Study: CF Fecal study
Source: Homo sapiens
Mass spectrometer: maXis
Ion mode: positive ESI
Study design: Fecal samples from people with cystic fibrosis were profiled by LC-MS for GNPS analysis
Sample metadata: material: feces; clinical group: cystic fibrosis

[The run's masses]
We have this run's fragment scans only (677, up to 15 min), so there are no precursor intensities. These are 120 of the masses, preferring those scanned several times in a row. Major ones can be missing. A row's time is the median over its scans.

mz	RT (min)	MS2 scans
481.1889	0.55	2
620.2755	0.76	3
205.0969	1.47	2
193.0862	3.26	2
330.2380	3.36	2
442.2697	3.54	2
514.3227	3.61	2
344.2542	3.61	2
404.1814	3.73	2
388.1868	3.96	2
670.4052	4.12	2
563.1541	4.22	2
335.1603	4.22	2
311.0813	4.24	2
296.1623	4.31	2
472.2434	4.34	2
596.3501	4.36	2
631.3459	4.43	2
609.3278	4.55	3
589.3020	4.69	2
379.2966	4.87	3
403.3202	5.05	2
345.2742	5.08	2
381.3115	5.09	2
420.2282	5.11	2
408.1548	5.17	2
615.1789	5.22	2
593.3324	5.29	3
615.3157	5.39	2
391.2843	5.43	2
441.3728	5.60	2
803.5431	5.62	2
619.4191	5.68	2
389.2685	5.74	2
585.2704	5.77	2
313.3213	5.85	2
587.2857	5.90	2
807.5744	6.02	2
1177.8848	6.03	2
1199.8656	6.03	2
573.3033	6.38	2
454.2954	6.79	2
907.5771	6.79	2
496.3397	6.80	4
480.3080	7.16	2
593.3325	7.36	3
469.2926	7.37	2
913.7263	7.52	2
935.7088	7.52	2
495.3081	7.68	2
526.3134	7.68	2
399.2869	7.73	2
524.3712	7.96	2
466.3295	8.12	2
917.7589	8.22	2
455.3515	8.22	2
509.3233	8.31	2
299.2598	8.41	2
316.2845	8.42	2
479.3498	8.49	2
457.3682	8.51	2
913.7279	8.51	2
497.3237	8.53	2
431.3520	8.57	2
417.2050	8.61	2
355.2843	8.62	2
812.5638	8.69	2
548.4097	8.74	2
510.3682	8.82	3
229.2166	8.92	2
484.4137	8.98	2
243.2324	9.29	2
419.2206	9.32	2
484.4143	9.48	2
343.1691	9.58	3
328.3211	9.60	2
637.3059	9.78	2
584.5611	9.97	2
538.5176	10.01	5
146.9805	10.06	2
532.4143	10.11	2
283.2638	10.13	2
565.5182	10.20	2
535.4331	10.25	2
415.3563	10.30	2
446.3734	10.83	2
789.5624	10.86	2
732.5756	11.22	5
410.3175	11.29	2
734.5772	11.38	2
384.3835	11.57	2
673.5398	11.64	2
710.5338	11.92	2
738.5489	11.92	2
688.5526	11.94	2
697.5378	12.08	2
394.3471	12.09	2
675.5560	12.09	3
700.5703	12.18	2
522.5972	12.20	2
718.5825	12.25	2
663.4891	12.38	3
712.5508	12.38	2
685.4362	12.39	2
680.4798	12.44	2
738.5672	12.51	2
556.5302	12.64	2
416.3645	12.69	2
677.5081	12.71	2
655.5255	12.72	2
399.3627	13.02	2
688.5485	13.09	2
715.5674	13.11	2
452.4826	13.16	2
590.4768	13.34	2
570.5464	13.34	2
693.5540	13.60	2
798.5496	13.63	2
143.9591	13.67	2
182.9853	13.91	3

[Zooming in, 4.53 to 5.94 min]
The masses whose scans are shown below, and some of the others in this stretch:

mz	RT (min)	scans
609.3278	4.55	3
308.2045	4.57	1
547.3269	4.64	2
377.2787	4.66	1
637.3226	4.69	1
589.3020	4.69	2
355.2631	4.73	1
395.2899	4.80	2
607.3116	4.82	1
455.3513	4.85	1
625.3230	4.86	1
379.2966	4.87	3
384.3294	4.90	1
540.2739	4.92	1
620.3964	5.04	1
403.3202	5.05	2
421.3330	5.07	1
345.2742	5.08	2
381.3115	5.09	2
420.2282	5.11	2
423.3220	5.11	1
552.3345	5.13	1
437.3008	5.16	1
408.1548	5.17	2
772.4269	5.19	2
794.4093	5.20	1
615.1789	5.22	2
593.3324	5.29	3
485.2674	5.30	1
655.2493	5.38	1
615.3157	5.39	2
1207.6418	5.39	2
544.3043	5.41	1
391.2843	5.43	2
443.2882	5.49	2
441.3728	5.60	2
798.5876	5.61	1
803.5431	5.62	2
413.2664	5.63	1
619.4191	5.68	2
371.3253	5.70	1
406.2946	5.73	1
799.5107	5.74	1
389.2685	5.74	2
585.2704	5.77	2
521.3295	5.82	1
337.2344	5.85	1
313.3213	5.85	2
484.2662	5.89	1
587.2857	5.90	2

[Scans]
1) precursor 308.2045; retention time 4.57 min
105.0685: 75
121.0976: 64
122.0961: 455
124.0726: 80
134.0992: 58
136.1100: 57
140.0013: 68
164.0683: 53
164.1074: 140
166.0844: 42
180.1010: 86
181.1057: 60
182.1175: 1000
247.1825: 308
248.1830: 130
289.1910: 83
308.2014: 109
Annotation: Fragments with one fitting formula: 164.1074 C10H14NO+, 122.0961 C8H12N+.

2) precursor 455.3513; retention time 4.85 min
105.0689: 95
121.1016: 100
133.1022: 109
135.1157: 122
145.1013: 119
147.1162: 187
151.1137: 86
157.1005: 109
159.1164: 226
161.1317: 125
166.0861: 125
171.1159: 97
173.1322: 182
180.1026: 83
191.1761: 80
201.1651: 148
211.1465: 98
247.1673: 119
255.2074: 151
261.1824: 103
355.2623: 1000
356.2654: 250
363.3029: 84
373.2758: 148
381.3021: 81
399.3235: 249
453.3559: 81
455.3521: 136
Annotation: Ion formula C30H47O3+; adduct and structure open. Confidence 0.96.
Peak assignments: m/z 105.0689 C8H9+; m/z 121.1016 C9H13+; m/z 145.1013 C11H13+; m/z 147.1162 C11H15+; m/z 157.1005 C12H13+; m/z 159.1164 C12H15+; m/z 161.1317 C12H17+; m/z 171.1159 C13H15+; m/z 173.1322 C13H17+; m/z 355.2623 C24H35O2+; m/z 363.3029 C27H39+ loss of C3H8O3; m/z 399.3235 C27H43O2+ loss of C3H4O; m/z 455.3521 C30H47O3+ (precursor)

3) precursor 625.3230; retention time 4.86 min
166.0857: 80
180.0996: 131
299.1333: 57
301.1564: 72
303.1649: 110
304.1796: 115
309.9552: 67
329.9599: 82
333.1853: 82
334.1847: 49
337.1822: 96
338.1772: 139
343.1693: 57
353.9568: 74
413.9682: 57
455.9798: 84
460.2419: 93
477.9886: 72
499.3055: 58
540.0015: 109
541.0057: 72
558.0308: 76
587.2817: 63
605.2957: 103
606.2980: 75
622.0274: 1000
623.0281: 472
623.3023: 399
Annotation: Ion formula probably C33H45N4O8+. Another ion of the same compound would help confirm this. Much of the strong signal is not assigned to this ion.

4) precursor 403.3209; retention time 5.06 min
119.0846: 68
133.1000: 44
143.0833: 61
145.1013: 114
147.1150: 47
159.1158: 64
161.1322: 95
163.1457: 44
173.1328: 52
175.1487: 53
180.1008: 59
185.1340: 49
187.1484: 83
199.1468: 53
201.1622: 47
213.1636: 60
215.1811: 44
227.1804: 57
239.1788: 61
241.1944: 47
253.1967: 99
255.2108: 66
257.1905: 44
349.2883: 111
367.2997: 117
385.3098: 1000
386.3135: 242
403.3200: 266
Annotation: Ion formula C26H43O3+; adduct and structure open. Confidence 1.00. Likely class: Steroids and steroid derivatives.
Peak assignments: m/z 119.0846 C9H11+; m/z 145.1013 C11H13+; m/z 159.1158 C12H15+; m/z 161.1322 C12H17+; m/z 173.1328 C13H17+; m/z 175.1487 C13H19+; m/z 187.1484 C14H19+; m/z 213.1636 C16H21+; m/z 227.1804 C17H23+; m/z 241.1944 C18H25+; m/z 255.2108 C19H27+; m/z 257.1905 C18H25O+; m/z 349.2883 C26H37+ loss of 3 H2O; m/z 367.2997 C26H39O+ loss of 2 H2O; m/z 385.3098 C26H41O2+ loss of H2O; m/z 403.3200 C26H43O3+ (precursor)

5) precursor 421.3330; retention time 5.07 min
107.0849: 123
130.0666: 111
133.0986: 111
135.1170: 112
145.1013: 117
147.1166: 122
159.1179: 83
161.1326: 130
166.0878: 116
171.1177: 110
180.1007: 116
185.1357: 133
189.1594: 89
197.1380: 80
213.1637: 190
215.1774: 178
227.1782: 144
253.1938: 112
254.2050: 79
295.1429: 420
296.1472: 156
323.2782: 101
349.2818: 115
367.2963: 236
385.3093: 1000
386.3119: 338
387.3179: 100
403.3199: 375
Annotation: Ion formula C26H45O4+; adduct and structure open. Confidence 0.94.
Peak assignments: m/z 107.0849 C8H11+; m/z 135.1170 C10H15+; m/z 145.1013 C11H13+; m/z 147.1166 C11H15+; m/z 161.1326 C12H17+; m/z 171.1177 C13H15+; m/z 213.1637 C16H21+; m/z 227.1782 C17H23+; m/z 385.3093 C26H41O2+ loss of 2 H2O; m/z 403.3199 C26H43O3+ loss of H2O
Possible structures (probability): CC(CCC(O)CCO)C1CCC2C3C(O)CC4CC(O)CCC4(C)C3CC(O)C12C as [M+H-H2O]+: 16%; CCC1(O)CC2CC(O)CCC2(C)C2CCC3(C)C(C(C)CCC(=O)O)CCC3C21 as [M+H]+: 5%; Obeticholic acid, CCC1C(O)C2C3CCC(C(C)CCC(=O)O)C3(C)CCC2C2(C)CCC(O)CC12 as [M+H]+: 4%; not listed: 75%

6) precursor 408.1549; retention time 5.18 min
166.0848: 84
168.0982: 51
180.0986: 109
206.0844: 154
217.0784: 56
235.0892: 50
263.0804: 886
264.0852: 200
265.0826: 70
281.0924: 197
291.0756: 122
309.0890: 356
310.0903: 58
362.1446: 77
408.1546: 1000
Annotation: Likely formula C22H21N3O5 ([M+H]+, ion C22H22N3O5+). Confidence 0.92.
Peak assignments: m/z 206.0844 C14H10N2+•; m/z 263.0804 C16H11N2O2+; m/z 281.0924 C16H13N2O3+; m/z 291.0756 C17H11N2O3+; m/z 309.0890 C20H11N3O+•; m/z 408.1546 C22H22N3O5+ (precursor)
Possible structures for C22H21N3O5 [M+H]+ (probability): CC(C)C(NC(=O)c1cc2c([nH]c3ccccc32)c(-c2ccc(CO)o2)n1)C(=O)O (in silico): 23%; not listed: 77%

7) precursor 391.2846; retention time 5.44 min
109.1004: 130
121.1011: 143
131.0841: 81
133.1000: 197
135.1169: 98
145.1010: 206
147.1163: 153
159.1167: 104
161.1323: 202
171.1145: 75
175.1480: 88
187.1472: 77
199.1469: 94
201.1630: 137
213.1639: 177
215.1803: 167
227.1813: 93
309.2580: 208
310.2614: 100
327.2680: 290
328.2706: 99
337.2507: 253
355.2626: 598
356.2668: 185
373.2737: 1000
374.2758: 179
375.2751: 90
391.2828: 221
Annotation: Ion formula C24H39O4+; adduct and structure open. Confidence 1.00.
Peak assignments: m/z 109.1004 C8H13+; m/z 121.1011 C9H13+; m/z 135.1169 C10H15+; m/z 145.1010 C11H13+; m/z 147.1163 C11H15+; m/z 159.1167 C12H15+; m/z 161.1323 C12H17+; m/z 175.1480 C13H19+; m/z 187.1472 C14H19+; m/z 199.1469 C15H19+; m/z 201.1630 C15H21+; m/z 213.1639 C16H21+; m/z 215.1803 C16H23+; m/z 309.2580 C23H33+; m/z 327.2680 C23H35O+ loss of CH2O2 + H2O; m/z 337.2507 C24H33O+ loss of 3 H2O; m/z 355.2626 C24H35O2+ loss of 2 H2O; m/z 373.2737 C24H37O3+ loss of H2O; m/z 391.2828 C24H39O4+ (precursor)
Possible structures for C24H38O4 [M+H]+ (probability): 12-Ketolithocholic acid, CC(CCC(=O)O)C1CCC2C3CCC4CC(O)CCC4(C)C3CC(=O)C12C: 22%; 3beta-Hydroxy-11-oxo-5beta-cholan-24-oic Acid, CC(CCC(=O)O)C1CCC2C3CCC4CC(O)CCC4(C)C3C(=O)CC12C: 10%; CC(CCC(=O)O)C1CCC2C3CC(=O)C4CC(O)CCC4(C)C3CCC12C: 9%; 7beta-Hydroxy-12-oxo-5beta-cholan-24-oic Acid, CC(CCC(=O)O)C1CCC2C3C(O)CC4CCCCC4(C)C3CC(=O)C12C: 8%; CC(CCC(=O)O)C1CCC2C3CCC4CCCCC4(C)C3C(=O)C(O)C12C: 6%; not listed: 45%

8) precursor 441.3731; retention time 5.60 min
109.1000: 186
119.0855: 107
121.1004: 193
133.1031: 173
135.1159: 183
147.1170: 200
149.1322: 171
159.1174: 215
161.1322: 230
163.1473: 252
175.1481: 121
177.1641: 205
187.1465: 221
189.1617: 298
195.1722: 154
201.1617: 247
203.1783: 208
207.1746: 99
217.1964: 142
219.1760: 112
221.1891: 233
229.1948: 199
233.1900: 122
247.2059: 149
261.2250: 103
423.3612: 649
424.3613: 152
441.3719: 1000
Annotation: Ion formula C30H49O2+; adduct and structure open. Confidence 1.00. Likely class: Prenol lipids.
Peak assignments: m/z 119.0855 C9H11+; m/z 121.1004 C9H13+; m/z 135.1159 C10H15+; m/z 147.1170 C11H15+; m/z 149.1322 C11H17+; m/z 159.1174 C12H15+; m/z 161.1322 C12H17+; m/z 163.1473 C12H19+; m/z 175.1481 C13H19+; m/z 177.1641 C13H21+; m/z 203.1783 C15H23+; m/z 207.1746 C14H23O+; m/z 221.1891 C15H25O+; m/z 229.1948 C17H25+; m/z 233.1900 C16H25O+; m/z 247.2059 C17H27O+; m/z 423.3612 C30H47O+ loss of H2O; m/z 441.3719 C30H49O2+ (precursor)

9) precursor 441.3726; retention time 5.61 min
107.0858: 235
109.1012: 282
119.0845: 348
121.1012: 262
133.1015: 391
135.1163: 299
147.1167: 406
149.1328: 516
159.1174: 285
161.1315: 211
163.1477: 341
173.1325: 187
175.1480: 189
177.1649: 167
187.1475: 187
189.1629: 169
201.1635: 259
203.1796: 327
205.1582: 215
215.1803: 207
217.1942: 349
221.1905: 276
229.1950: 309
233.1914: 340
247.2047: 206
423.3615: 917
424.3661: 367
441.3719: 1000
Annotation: Ion formula C30H49O2+; adduct and structure open. Confidence 1.00.
Peak assignments: m/z 107.0858 C8H11+; m/z 109.1012 C8H13+; m/z 119.0845 C9H11+; m/z 121.1012 C9H13+; m/z 133.1015 C10H13+; m/z 135.1163 C10H15+; m/z 147.1167 C11H15+; m/z 149.1328 C11H17+; m/z 159.1174 C12H15+; m/z 161.1315 C12H17+; m/z 163.1477 C12H19+; m/z 173.1325 C13H17+; m/z 175.1480 C13H19+; m/z 187.1475 C14H19+; m/z 189.1629 C14H21+; m/z 201.1635 C15H21+; m/z 203.1796 C15H23+; m/z 205.1582 C14H21O+; m/z 215.1803 C16H23+; m/z 217.1942 C16H25+; m/z 221.1905 C15H25O+; m/z 229.1950 C17H25+; m/z 247.2047 C17H27O+; m/z 423.3615 C30H47O+ loss of H2O; m/z 441.3719 C30H49O2+ (precursor)

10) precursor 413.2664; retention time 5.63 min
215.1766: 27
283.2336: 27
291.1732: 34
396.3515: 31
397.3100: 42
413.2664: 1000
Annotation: Ion formula probably C24H38NaO4+.

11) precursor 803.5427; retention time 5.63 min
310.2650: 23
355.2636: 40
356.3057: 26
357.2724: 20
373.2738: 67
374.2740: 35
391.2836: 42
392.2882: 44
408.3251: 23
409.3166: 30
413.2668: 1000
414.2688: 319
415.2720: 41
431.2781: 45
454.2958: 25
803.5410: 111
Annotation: Ion formula C48H76NaO8+; adduct and structure open. Confidence 1.00.
Peak assignments: m/z 373.2738 C24H37O3+; m/z 803.5410 C48H76NaO8+ (precursor)

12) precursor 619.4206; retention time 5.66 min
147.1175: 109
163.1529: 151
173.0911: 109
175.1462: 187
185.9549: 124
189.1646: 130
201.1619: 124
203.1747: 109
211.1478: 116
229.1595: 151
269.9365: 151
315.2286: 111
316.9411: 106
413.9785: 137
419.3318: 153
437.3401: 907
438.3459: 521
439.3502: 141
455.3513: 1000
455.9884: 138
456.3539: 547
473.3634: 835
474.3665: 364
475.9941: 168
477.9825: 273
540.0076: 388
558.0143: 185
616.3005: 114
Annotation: [M+H]+ of C36H58O8; a weak lead is Prosapogenin D, CC1OC(OC2CCC3(C)C(CCC4(C)C3C=CC3=C5CC(C)(C)CCC5(CO)C(O)CC34C)C2(C)CO)C(O)C(O)C1O or something close to it.

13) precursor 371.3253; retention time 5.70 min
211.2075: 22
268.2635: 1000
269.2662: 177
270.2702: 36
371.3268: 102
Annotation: Ion formula probably C21H43N2O3+. This scan alone may not settle the call. Confidence 0.85.
Peak assignments: m/z 268.2635 C17H34NO+; m/z 371.3268 C21H43N2O3+ (precursor)

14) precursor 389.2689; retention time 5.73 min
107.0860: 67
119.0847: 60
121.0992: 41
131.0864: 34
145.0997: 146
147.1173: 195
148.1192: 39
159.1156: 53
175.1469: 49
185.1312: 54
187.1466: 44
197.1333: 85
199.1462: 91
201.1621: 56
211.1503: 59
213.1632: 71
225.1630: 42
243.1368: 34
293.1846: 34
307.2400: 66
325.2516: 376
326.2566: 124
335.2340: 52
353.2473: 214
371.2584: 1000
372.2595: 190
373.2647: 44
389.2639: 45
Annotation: [M+H]+ of C24H36O4; a weak lead is 3,12-Diketocholanic acid, CC(CCC(=O)O)C1CCC2C3CCC4CC(=O)CCC4(C)C3CC(=O)C12C or something close to it. Confidence 0.51. Likely class: Steroids and steroid derivatives.
Peak assignments: m/z 107.0860 C8H11+; m/z 119.0847 C9H11+; m/z 147.1173 C11H15+; m/z 197.1333 C15H17+; m/z 213.1632 C16H21+; m/z 225.1630 C17H21+; m/z 325.2516 C23H33O+ loss of CH2O2 + H2O; m/z 353.2473 C24H33O2+ loss of 2 H2O; m/z 371.2584 C24H35O3+ loss of H2O; m/z 389.2639 C24H37O4+ (precursor)
Possible structures for C24H36O4 [M+H]+ (probability): 3,12-Diketocholanic acid, CC(CCC(=O)O)C1CCC2C3CCC4CC(=O)CCC4(C)C3CC(=O)C12C: 32%; 7,12-Dioxo-5beta-cholan-24-oic acid, CC(CCC(=O)O)C1CCC2C3C(=O)CC4CCCCC4(C)C3CC(=O)C12C: 5%; not listed: 63%

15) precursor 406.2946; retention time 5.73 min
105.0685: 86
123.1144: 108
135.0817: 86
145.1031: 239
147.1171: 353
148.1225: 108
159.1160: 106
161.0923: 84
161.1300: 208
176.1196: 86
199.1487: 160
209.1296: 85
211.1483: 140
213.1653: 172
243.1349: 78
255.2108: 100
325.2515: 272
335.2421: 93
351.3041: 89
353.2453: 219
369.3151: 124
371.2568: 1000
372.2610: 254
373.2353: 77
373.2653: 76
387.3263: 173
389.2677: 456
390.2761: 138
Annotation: Comes out with scan 14, and together they fit one molecule, C24H36O4, as [M+H]+ there and [M+NH4]+ here. The ion is then C24H40NO4+.
Peak assignments: m/z 147.1171 C11H15+; m/z 159.1160 C12H15+; m/z 199.1487 C15H19+; m/z 211.1483 C16H19+; m/z 255.2108 C19H27+; m/z 325.2515 C23H33O+; m/z 371.2568 C24H35O3+ loss of H2O + NH3; m/z 389.2677 C24H37O4+ loss of NH3; m/z 390.2761 C24H38O4+•
Possible structures for C24H36O4 [M+NH4]+ (probability): 3,12-Diketocholanic acid, CC(CCC(=O)O)C1CCC2C3CCC4CC(=O)CCC4(C)C3CC(=O)C12C: 45%; 3,7-Diketocholanic acid, CC(CCC(=O)O)C1CCC2C3C(=O)CC4CC(=O)CCC4(C)C3CCC12C: 7%; not listed: 48%

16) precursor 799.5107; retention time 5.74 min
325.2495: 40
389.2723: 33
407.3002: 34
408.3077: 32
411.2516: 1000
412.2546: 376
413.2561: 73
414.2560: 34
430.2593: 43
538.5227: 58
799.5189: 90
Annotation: Comes out with scan 14, and together they fit one molecule, C24H36O4, as [M+H]+ there and [2M+Na]+ here. That would make the ion C48H72NaO8+.
Peak assignments: m/z 325.2495 C21H34NaO+; m/z 799.5189 C48H72NaO8+ (precursor)

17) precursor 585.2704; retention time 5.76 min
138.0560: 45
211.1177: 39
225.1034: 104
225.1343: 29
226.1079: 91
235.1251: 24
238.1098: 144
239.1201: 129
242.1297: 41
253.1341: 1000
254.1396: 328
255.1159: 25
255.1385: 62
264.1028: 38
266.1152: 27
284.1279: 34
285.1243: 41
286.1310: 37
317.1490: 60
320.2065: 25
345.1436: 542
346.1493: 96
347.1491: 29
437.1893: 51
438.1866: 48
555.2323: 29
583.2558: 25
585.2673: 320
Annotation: Likely formula C33H36N4O6 ([M+H]+, ion C33H37N4O6+). Confidence 0.94. Likely class: Tetrapyrroles and derivatives.
Peak assignments: m/z 225.1034 C14H13N2O+; m/z 226.1079 C11H16NO4+; m/z 238.1098 C15H14N2O+•; m/z 242.1297 C14H16N3O+; m/z 253.1341 C16H17N2O+; m/z 285.1243 C16H17N2O3+; m/z 317.1490 C17H21N2O4+; m/z 345.1436 C18H21N2O5+; m/z 438.1866 C32H24NO+; m/z 585.2673 C33H37N4O6+ (precursor)
Possible structures for C33H36N4O6 [M+H]+ (probability): C=CC1=C(C)C(=Cc2[nH]c(Cc3[nH]c(C=C4NC(=O)C(C)=C4CCC(=O)O)c(CCC(=O)O)c3C)c(C)c2C=C)NC1=O: 7%; C=CC1=C(C)C(=O)NC1=Cc1[nH]c(Cc2[nH]c(C=C3NC(=O)C(C)=C3CCC(=O)O)c(CCC(=O)O)c2C)c(C)c1C=C: 6%; C=CC1=C(C)C(=O)NC1=Cc1[nH]c(Cc2[nH]c(C=C3NC(=O)C(C)=C3CCC(=O)O)c(CCC(=O)O)c2C)c(C=C)c1C: 5%; not listed: 82%

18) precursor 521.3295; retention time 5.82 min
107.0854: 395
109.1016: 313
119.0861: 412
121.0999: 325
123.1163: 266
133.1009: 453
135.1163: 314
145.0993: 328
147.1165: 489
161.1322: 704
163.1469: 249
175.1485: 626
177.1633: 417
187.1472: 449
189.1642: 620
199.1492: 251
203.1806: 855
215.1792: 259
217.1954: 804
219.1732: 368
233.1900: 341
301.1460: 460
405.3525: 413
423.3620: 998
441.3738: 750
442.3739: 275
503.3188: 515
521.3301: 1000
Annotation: Neutral losses: H2O to 503.3188, SO3 to 441.3738. Fragments with one fitting formula: 161.1322 C12H17+, 147.1165 C11H15+, 135.1163 C10H15+, 133.1009 C10H13+, 123.1163 C9H15+, 119.0861 C9H11+, 109.1016 C8H13+, 107.0854 C8H11+.

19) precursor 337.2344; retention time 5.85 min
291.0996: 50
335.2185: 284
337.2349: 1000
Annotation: Ion formula probably C18H34NaO4+. This scan alone may not settle the call.

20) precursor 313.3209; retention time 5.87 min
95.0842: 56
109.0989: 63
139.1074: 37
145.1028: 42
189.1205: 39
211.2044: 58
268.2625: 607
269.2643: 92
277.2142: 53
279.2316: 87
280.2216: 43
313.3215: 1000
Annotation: Likely formula C19H40N2O ([M+H]+, ion C19H41N2O+). This scan alone may not settle the call. Confidence 0.87.
Peak assignments: m/z 211.2044 C14H27O+; m/z 268.2625 C17H34NO+ loss of C2H7N; m/z 313.3215 C19H41N2O+ (precursor)

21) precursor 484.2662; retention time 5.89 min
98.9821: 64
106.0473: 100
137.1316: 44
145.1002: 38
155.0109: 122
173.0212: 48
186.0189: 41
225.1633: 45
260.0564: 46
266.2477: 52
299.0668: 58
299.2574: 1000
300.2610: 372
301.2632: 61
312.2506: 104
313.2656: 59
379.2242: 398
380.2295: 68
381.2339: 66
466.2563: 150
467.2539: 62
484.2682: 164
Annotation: Tentatively the lipid LPS 15:0 (C21H42NO9P, [M+H]+). Confidence 0.53.
Peak assignments: m/z 137.1316 C10H17+; m/z 155.0109 C3H8O5P+; m/z 173.0212 C3H10O6P+; m/z 225.1633 C17H21+; m/z 266.2477 C17H32NO+; m/z 299.2574 C18H35O3+; m/z 379.2242 C18H36O6P+; m/z 466.2563 C21H41NO8P+ loss of H2O; m/z 484.2682 C21H43NO9P+ (precursor)

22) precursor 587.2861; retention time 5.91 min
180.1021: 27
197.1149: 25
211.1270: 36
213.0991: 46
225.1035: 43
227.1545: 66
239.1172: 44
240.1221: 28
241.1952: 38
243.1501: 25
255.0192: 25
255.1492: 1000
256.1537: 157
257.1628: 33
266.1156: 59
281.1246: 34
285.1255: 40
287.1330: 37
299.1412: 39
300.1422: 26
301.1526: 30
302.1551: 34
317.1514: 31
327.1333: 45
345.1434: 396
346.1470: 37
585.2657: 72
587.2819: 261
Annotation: Ion formula probably C33H39N4O6+. This spectrum alone may not be enough to confirm it. Confidence 0.55.
Peak assignments: m/z 227.1545 C15H19N2+; m/z 239.1172 C15H15N2O+; m/z 255.1492 C16H19N2O+; m/z 327.1333 C18H19N2O4+; m/z 345.1434 C18H21N2O5+; m/z 587.2819 C33H39N4O6+ (precursor)
Possible structures for C33H38N4O6 [M+H]+ (probability): C=CC1=C(C)C(Cc2[nH]c(C=c3[nH]c(=CC4=NC(=O)C(C)C4=CC)c(C)c3CCC(=O)O)c(CCC(=O)O)c2C)NC1=O: 25%; not listed: 75%

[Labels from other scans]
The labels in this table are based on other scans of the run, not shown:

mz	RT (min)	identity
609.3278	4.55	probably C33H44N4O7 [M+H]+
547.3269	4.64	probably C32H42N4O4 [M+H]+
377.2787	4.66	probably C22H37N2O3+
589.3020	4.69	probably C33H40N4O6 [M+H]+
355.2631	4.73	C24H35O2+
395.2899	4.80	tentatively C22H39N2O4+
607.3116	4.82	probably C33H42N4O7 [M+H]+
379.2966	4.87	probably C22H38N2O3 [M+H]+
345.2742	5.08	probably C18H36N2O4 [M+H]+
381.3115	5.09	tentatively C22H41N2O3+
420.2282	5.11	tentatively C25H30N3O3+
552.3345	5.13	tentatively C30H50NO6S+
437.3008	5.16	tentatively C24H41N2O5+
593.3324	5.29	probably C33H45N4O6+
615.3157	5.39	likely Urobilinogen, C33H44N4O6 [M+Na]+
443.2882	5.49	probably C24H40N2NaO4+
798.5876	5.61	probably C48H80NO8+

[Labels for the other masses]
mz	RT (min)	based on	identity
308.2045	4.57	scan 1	unknown
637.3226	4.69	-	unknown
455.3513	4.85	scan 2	C30H47O3+
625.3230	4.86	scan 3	tentatively C33H45N4O8+ (the spectrum may be mixed)
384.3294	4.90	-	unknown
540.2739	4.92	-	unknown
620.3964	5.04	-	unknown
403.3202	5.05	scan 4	C26H43O3+
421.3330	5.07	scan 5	C26H45O4+
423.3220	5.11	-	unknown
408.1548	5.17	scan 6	probably C22H21N3O5 [M+H]+
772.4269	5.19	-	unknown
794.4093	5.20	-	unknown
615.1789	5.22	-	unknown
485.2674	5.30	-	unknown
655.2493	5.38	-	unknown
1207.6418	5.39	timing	probably [2M+Na]+ of the molecule that gives 615.3157 (likely Urobilinogen)
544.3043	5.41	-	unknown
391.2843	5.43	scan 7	C24H39O4+
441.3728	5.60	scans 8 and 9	C30H49O2+
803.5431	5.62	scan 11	C48H76NaO8+
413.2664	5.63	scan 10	tentatively C24H38NaO4+
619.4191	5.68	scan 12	tentatively Prosapogenin D or an isomer, C36H58O8 [M+H]+
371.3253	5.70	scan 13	tentatively C21H43N2O3+
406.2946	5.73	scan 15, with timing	probably [M+NH4]+ of the molecule that gives 389.2685 (tentatively 3,12-Diketocholanic acid or an isomer)
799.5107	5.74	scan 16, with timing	probably [2M+Na]+ of the molecule that gives 389.2685 (tentatively 3,12-Diketocholanic acid or an isomer)
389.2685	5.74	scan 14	tentatively 3,12-Diketocholanic acid or an isomer, C24H36O4 [M+H]+
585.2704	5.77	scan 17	probably C33H36N4O6 [M+H]+
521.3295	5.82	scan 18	unknown
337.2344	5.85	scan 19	tentatively C18H34NaO4+
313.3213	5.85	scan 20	probably C19H40N2O [M+H]+
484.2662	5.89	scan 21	tentatively LPS 15:0, C21H42NO9P [M+H]+
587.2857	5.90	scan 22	tentatively C33H39N4O6+

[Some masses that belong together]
- At 5.39 min, 2 masses probably come from one molecule, likely Urobilinogen (C33H44N4O6): 615.3157 [M+Na]+ and 1207.6418 [2M+Na]+.
- At 5.74 min, 3 masses probably come from one molecule, tentatively 3,12-Diketocholanic acid or an isomer (C24H36O4): 389.2685 [M+H]+, 406.2946 [M+NH4]+ and 799.5107 [2M+Na]+.